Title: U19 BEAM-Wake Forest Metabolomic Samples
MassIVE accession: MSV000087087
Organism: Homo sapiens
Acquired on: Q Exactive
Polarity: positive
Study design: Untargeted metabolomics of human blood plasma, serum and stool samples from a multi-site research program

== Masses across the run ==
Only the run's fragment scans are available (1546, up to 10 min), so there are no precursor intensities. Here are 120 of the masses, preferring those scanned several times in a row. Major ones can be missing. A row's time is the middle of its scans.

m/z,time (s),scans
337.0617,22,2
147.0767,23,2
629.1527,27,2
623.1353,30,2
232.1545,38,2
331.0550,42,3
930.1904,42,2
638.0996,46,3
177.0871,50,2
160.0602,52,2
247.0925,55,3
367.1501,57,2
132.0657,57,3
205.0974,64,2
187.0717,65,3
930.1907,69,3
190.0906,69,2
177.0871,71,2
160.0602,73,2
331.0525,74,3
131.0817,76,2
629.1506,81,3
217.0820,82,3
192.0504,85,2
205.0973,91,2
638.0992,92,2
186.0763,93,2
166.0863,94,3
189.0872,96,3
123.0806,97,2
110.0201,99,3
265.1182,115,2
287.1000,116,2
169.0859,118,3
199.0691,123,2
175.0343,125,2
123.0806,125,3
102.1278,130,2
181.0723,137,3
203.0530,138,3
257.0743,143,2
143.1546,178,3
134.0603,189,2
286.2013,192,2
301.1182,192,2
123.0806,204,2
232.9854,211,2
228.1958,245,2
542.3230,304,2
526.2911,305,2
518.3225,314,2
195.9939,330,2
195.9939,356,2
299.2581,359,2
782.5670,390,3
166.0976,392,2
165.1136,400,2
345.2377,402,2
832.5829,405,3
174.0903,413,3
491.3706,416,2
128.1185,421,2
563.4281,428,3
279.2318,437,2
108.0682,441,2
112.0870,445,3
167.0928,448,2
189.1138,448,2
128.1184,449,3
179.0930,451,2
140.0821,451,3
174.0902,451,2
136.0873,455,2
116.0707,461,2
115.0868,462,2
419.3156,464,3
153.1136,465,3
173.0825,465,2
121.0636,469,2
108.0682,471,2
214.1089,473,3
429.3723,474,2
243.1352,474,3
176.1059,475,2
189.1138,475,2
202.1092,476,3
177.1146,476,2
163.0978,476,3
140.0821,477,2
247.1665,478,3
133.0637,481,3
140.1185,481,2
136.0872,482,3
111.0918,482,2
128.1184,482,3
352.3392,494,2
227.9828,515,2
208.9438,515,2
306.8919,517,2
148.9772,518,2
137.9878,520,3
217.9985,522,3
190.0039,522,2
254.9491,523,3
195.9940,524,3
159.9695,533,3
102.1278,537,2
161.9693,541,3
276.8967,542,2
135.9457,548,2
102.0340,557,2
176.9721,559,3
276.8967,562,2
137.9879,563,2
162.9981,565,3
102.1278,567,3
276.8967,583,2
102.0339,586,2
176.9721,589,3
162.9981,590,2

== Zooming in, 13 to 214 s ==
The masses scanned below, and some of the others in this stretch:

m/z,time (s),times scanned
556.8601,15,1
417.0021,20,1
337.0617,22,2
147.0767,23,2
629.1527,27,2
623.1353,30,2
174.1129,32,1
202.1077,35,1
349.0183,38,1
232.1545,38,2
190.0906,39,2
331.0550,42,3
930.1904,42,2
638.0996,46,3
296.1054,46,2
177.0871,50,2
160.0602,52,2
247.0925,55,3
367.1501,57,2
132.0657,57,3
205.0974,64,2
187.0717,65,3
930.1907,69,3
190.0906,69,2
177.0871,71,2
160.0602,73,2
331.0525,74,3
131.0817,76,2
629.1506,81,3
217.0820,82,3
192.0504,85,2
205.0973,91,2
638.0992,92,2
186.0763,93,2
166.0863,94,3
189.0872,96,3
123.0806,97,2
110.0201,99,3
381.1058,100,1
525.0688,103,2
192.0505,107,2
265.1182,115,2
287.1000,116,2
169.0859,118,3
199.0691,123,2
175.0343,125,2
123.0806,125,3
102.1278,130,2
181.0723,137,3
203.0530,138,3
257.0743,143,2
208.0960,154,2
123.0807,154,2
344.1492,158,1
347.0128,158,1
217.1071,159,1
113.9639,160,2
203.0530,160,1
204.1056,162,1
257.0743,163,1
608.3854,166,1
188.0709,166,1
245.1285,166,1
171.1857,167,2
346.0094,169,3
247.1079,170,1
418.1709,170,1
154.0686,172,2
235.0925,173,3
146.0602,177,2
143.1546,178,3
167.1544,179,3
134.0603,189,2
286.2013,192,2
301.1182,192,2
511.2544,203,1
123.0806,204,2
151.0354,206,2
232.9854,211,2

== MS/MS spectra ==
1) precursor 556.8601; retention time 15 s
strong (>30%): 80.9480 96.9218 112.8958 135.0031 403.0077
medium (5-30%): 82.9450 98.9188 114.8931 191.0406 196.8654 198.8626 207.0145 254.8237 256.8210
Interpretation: Reads as inorganic or metal-containing ion.

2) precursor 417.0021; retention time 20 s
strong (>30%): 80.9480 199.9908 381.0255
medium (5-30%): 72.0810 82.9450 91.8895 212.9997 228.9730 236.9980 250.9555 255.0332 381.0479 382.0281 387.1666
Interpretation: Losses from the precursor: HCl to 381.0255. Small ions: 72.0810 C4H10N+.

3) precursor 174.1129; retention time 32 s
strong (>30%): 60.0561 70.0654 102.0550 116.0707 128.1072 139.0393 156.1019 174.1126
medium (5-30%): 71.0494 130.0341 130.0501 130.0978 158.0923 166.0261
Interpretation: Ion C8H16NO3+, likely [M+H]+ of C8H15NO3; structure open. Class: Carboxylic acids and derivatives.
Peak assignments: m/z 70.0654 C4H8N+; m/z 71.0494 C4H7O+; m/z 102.0550 C4H8NO2+ (C4H8O lost); m/z 116.0707 C5H10NO2+ (C3H6O lost); m/z 128.1072 C7H14NO+ (CH2O2 lost); m/z 130.0501 C5H8NO3+ (C3H8 lost); m/z 156.1019 C8H14NO2+ (H2O lost); m/z 174.1126 C8H16NO3+ precursor

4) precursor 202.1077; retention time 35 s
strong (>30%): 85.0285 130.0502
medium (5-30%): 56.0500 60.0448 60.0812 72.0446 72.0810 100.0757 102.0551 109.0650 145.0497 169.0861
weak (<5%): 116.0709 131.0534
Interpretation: Tentative composition C9H16NO4+.
Peak assignments: m/z 56.0500 C3H6N+; m/z 60.0448 C2H6NO+; m/z 60.0812 C3H10N+; m/z 72.0446 C3H6NO+; m/z 72.0810 C4H10N+; m/z 85.0285 C4H5O2+; m/z 100.0757 C5H10NO+; m/z 102.0551 C4H8NO2+; m/z 109.0650 C7H9O+ (C2H7NO3 lost); m/z 130.0502 C5H8NO3+ (C4H8O lost); m/z 145.0497 C6H9O4+ (C3H7N lost)

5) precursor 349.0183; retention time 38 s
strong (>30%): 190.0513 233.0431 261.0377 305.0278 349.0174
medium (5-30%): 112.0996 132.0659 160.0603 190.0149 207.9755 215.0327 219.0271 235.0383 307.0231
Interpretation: Losses from the precursor: CO2 to 305.0278. Small ions: 132.0659 C5H10NO3+.

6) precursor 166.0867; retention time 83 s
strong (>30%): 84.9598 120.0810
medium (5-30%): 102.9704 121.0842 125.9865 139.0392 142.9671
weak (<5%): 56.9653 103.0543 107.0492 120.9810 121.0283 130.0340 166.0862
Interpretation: [M+H]+ of C9H11NO2, probably Phenylalanine, NC(Cc1ccccc1)C(=O)O. Some main peaks are unassigned, so the spectrum may be mixed.

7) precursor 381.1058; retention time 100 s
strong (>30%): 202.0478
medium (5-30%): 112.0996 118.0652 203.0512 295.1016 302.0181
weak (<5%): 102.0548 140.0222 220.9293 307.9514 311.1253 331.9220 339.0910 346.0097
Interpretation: Tentative composition C18H18N2NaO6+. This scan alone may not settle the call.
Peak assignments: m/z 102.0548 C4H8NO2+; m/z 118.0652 C8H8N+; m/z 202.0478 C9H9NNaO3+

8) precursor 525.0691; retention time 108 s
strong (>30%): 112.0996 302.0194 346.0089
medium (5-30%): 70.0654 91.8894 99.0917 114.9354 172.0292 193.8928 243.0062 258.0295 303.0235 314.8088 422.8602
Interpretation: Small ions: 99.0917 C5H11N2+, 70.0654 C4H8N+.

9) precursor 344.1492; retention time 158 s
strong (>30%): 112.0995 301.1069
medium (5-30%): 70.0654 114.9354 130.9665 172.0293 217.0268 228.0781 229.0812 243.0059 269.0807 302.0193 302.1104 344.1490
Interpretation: Likely iron adduct ion: FeC13H31NO4Na+.

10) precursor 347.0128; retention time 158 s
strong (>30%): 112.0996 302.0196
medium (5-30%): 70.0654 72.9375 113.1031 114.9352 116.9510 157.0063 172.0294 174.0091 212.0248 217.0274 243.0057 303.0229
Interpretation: Likely iron adduct ion: FeC7H17NO11+.

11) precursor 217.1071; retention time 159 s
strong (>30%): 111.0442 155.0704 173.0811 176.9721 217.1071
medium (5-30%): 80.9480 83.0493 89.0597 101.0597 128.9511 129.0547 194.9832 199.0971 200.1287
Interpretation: Ion C10H17O5+, likely [M+H]+ of C10H16O5; structure open.
Peak assignments: m/z 83.0493 C5H7O+; m/z 89.0597 C4H9O2+; m/z 101.0597 C5H9O2+; m/z 111.0442 C6H7O2+; m/z 129.0547 C6H9O3+ (C4H8O2 lost); m/z 155.0704 C8H11O3+ (C2H6O2 lost); m/z 173.0811 C8H13O4+ (C2H4O lost); m/z 199.0971 C10H15O4+ (H2O lost); m/z 217.1071 C10H17O5+ precursor
Ranked candidates: Lactone G (AA-DEG), O=C1CCCCC(=O)OCCOCCO1 as [M+H]+: 0.46; bis(2-hydroxyethyl) hexanedioate, O=C(CCCCC(=O)OCCO)OCCO as [M+H-H2O]+: 0.07; none of these: 0.47

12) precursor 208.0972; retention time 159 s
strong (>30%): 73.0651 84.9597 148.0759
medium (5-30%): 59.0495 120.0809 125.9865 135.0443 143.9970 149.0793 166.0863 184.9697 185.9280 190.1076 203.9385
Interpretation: Composition C11H14NO3+; not identified further. This scan alone may not settle the call.
Peak assignments: m/z 59.0495 C3H7O+; m/z 73.0651 C4H9O+; m/z 120.0809 C8H10N+ (C3H4O3 lost); m/z 135.0443 C8H7O2+ (C3H7NO lost); m/z 148.0759 C9H10NO+ (C2H4O2 lost); m/z 166.0863 C9H12NO2+ (C2H2O lost)

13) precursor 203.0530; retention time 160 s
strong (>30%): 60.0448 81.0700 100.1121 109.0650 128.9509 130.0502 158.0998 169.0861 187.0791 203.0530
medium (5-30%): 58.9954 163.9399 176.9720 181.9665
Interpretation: Tentative composition C7H8N4NaO2+. Another ion of the same compound would help confirm this. Some main peaks are unassigned, so the spectrum may be mixed.

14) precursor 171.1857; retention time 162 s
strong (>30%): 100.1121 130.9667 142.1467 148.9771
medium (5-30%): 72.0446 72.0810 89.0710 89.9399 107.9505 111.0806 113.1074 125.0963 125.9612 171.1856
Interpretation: Composition C10H23N2+; not identified further. This scan alone may not settle the call. Some main peaks are unassigned, so the spectrum may be mixed.

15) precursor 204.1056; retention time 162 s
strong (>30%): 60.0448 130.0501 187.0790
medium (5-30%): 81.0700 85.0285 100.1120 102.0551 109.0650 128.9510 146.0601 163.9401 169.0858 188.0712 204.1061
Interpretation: Composition C9H18NO2S+; not identified further. This scan alone may not settle the call. Some main peaks are unassigned, so the spectrum may be mixed.

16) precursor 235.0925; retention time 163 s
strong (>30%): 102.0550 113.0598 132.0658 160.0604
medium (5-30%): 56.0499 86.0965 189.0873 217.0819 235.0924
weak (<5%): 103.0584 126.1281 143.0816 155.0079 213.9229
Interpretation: Tentatively Ethylenediaminetriacetic acid, O=C(O)CNCCN(CC(=O)O)CC(=O)O (C8H14N2O6, [M+H]+). Class: Carboxylic acids and derivatives.
Peak assignments: m/z 56.0499 C3H6N+; m/z 86.0965 C5H12N+; m/z 102.0550 C4H8NO2+; m/z 113.0598 C6H9O2+; m/z 132.0658 C5H10NO3+; m/z 155.0079 C5H3N2O4+; m/z 160.0604 C6H10NO4+ (C2H5NO2 lost); m/z 189.0873 C7H13N2O4+ (CH2O2 lost); m/z 217.0819 C8H13N2O5+ (H2O lost); m/z 235.0924 C8H15N2O6+ precursor
Ranked candidates for C8H14N2O6 [M+H]+: Ethylenediaminetriacetic acid, O=C(O)CNCCN(CC(=O)O)CC(=O)O: 0.69; none of these: 0.31

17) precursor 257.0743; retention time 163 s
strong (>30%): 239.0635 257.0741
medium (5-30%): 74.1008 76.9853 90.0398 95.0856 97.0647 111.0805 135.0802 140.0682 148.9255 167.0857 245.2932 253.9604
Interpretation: Composition C8H14N2NaO6+; not identified further. Another ion of the same compound would help confirm this.

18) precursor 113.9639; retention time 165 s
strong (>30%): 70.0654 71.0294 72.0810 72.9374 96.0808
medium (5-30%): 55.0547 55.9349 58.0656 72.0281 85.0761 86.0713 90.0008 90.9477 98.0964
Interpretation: Likely iron adduct ion: FeC2H4NO+. This scan alone may not settle the call.

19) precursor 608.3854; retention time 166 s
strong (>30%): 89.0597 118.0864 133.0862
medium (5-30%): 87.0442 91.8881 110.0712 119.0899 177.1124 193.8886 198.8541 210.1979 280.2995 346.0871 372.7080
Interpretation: Tentative composition C26H58NO14+.
Peak assignments: m/z 87.0442 C4H7O2+; m/z 89.0597 C4H9O2+; m/z 133.0862 C6H13O3+; m/z 177.1124 C8H17O4+; m/z 280.2995 C19H38N+

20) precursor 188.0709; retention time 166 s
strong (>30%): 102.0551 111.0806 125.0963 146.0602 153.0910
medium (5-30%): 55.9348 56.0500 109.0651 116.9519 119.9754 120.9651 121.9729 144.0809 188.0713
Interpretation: Tentative composition C11H10NO2+. Another ion of the same compound would help confirm this. Some main peaks are unassigned, so the spectrum may be mixed.

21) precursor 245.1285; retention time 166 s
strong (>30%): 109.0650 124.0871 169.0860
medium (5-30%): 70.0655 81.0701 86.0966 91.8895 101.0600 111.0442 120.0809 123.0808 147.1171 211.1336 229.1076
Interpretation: Tentative composition C14H17N2O2+.

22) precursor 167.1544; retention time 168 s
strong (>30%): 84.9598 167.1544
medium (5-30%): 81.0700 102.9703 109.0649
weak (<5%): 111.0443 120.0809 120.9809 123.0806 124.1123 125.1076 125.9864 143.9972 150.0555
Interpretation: Tentative composition C10H19N2+. The call may need more than this one scan. Some main peaks are unassigned, so the spectrum may be mixed.

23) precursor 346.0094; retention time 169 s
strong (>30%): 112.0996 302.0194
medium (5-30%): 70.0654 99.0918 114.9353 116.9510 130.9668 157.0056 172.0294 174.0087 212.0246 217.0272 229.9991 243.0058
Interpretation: Likely iron adduct ion: FeC10H14N2O8+. This scan alone may not settle the call.

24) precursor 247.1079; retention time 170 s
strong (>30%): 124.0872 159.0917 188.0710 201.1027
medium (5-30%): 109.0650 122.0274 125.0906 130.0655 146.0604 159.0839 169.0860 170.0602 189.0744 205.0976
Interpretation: Ion C13H15N2O3+, likely [M+H]+ of C13H14N2O3; structure open. Class: Carboxylic acids and derivatives.
Peak assignments: m/z 109.0650 C7H9O+; m/z 130.0655 C9H8N+; m/z 146.0604 C9H8NO+; m/z 159.0917 C10H11N2+ (C3H4O3 lost); m/z 169.0860 C9H13O3+ (C4H2N2 lost); m/z 170.0602 C11H8NO+ (C2H7NO2 lost); m/z 188.0710 C11H10NO2+ (C2H5NO lost); m/z 201.1027 C12H13N2O+ (CH2O2 lost); m/z 205.0976 C11H13N2O2+ (C2H2O lost)
Ranked candidates for C13H14N2O3 [M+H]+: N-Acetyltryptophan, CC(=O)NC(Cc1c[nH]c2ccccc12)C(=O)O: 0.38; CC(=O)C(=O)NCCc1c[nH]c2ccc(O)cc12 (in silico): 0.03; none of these: 0.59

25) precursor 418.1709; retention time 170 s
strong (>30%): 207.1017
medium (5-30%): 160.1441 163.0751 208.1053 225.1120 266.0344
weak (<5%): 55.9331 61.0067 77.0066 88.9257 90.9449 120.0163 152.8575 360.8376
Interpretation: Tentative composition C18H28NO10+.
Peak assignments: m/z 163.0751 C10H11O2+; m/z 207.1017 C12H15O3+; m/z 225.1120 C12H17O4+

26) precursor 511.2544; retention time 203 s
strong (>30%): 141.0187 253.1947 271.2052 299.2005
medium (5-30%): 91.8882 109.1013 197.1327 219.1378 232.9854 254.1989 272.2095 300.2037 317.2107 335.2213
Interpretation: Ion C26H39O10+, likely [M+H]+ of C26H38O10; structure open.
Peak assignments: m/z 109.1013 C8H13+; m/z 141.0187 C6H5O4+; m/z 197.1327 C15H17+; m/z 219.1378 C14H19O2+; m/z 253.1947 C19H25+; m/z 271.2052 C19H27O+; m/z 299.2005 C20H27O2+; m/z 317.2107 C20H29O3+; m/z 335.2213 C20H31O4+

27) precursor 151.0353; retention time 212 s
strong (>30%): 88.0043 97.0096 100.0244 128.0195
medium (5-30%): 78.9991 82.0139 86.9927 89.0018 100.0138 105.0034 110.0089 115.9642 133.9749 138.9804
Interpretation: Likely magnesium adduct ion: MgC5H7N2O2+. This scan alone may not settle the call.

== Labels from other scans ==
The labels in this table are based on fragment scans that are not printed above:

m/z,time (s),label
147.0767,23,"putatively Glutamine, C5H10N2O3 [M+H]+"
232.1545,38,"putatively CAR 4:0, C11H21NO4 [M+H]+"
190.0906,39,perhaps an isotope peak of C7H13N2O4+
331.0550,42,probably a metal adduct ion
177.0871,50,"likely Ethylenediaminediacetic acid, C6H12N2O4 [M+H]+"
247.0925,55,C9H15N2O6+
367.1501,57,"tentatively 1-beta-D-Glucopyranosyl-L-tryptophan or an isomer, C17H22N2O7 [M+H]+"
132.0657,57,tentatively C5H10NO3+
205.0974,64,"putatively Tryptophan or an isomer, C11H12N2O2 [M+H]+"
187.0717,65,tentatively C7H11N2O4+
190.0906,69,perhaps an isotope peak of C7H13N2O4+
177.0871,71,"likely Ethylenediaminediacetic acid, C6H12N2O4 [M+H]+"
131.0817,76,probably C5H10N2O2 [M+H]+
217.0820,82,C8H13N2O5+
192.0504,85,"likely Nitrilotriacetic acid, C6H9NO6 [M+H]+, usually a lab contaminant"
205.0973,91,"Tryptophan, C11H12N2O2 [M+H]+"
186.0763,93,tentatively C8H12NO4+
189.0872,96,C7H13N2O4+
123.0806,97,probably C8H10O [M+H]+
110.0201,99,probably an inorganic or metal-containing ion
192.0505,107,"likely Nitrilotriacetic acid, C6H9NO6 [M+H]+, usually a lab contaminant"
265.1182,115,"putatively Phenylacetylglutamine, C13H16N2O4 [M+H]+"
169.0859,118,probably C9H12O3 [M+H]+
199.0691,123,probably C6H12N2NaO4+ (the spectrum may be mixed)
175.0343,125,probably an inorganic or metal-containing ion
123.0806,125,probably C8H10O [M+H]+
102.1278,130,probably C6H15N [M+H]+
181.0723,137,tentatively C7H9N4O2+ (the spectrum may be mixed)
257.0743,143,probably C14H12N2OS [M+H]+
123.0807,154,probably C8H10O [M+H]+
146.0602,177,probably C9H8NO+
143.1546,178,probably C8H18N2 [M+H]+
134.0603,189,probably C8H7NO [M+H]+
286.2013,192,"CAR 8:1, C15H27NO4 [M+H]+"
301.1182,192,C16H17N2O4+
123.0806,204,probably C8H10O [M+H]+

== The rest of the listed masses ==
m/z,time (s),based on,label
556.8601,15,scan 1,probably an inorganic or metal-containing ion
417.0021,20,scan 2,not assigned
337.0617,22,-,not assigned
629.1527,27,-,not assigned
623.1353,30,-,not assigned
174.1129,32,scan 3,probably C8H15NO3 [M+H]+
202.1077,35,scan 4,tentatively C9H16NO4+
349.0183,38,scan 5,not assigned
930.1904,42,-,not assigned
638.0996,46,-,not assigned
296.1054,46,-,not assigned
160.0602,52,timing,probably [M+H-NH3]+ of the molecule that gives 177.0871 (likely Ethylenediaminediacetic acid)
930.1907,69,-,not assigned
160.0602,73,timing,probably [M+H-NH3]+ of the molecule that gives 177.0871 (likely Ethylenediaminediacetic acid)
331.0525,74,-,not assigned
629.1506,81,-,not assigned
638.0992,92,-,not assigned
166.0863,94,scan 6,"likely Phenylalanine, C9H11NO2 [M+H]+ (the spectrum may be mixed)"
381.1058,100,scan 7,tentatively C18H18N2NaO6+
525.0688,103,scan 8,not assigned
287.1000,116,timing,probably [M+Na]+ of the molecule that gives 265.1182 (putatively Phenylacetylglutamine)
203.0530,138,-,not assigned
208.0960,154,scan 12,probably C11H14NO3+
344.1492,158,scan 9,probably an iron adduct ion
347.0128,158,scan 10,probably an iron adduct ion
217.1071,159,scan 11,probably C10H16O5 [M+H]+
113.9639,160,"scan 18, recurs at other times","probably an iron adduct ion (perhaps background, or a peak's tail)"
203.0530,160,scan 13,tentatively C7H8N4NaO2+ (the spectrum may be mixed)
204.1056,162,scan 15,probably C9H18NO2S+ (the spectrum may be mixed)
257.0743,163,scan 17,probably C8H14N2NaO6+
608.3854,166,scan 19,tentatively C26H58NO14+
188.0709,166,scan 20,tentatively C11H10NO2+ (the spectrum may be mixed)
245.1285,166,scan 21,tentatively C14H17N2O2+
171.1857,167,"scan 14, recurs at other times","probably C10H23N2+ (the spectrum may be mixed) (perhaps background, or a peak's tail)"
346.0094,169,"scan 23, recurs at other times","probably an iron adduct ion (perhaps background, or a peak's tail)"
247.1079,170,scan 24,probably C13H14N2O3 [M+H]+
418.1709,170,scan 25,tentatively C18H28NO10+
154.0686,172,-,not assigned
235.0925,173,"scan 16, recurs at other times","tentatively Ethylenediaminetriacetic acid, C8H14N2O6 [M+H]+ (perhaps background, or a peak's tail)"
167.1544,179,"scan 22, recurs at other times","tentatively C10H19N2+ (the spectrum may be mixed) (perhaps background, or a peak's tail)"
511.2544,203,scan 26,probably C26H38O10 [M+H]+
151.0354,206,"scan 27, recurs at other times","probably a magnesium adduct ion (perhaps background, or a peak's tail)"
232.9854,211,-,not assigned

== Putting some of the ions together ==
- At 50 s, 2 masses probably come from one molecule, likely Ethylenediaminediacetic acid (C6H12N2O4): 177.0871 [M+H]+ and 160.0602 [M+H-NH3]+.
- At 71 s, 2 masses probably come from one molecule, likely Ethylenediaminediacetic acid (C6H12N2O4): 177.0871 [M+H]+ and 160.0602 [M+H-NH3]+.
- At 115 s, 2 masses probably come from one molecule, putatively Phenylacetylglutamine (C13H16N2O4): 265.1182 [M+H]+ and 287.1000 [M+Na]+.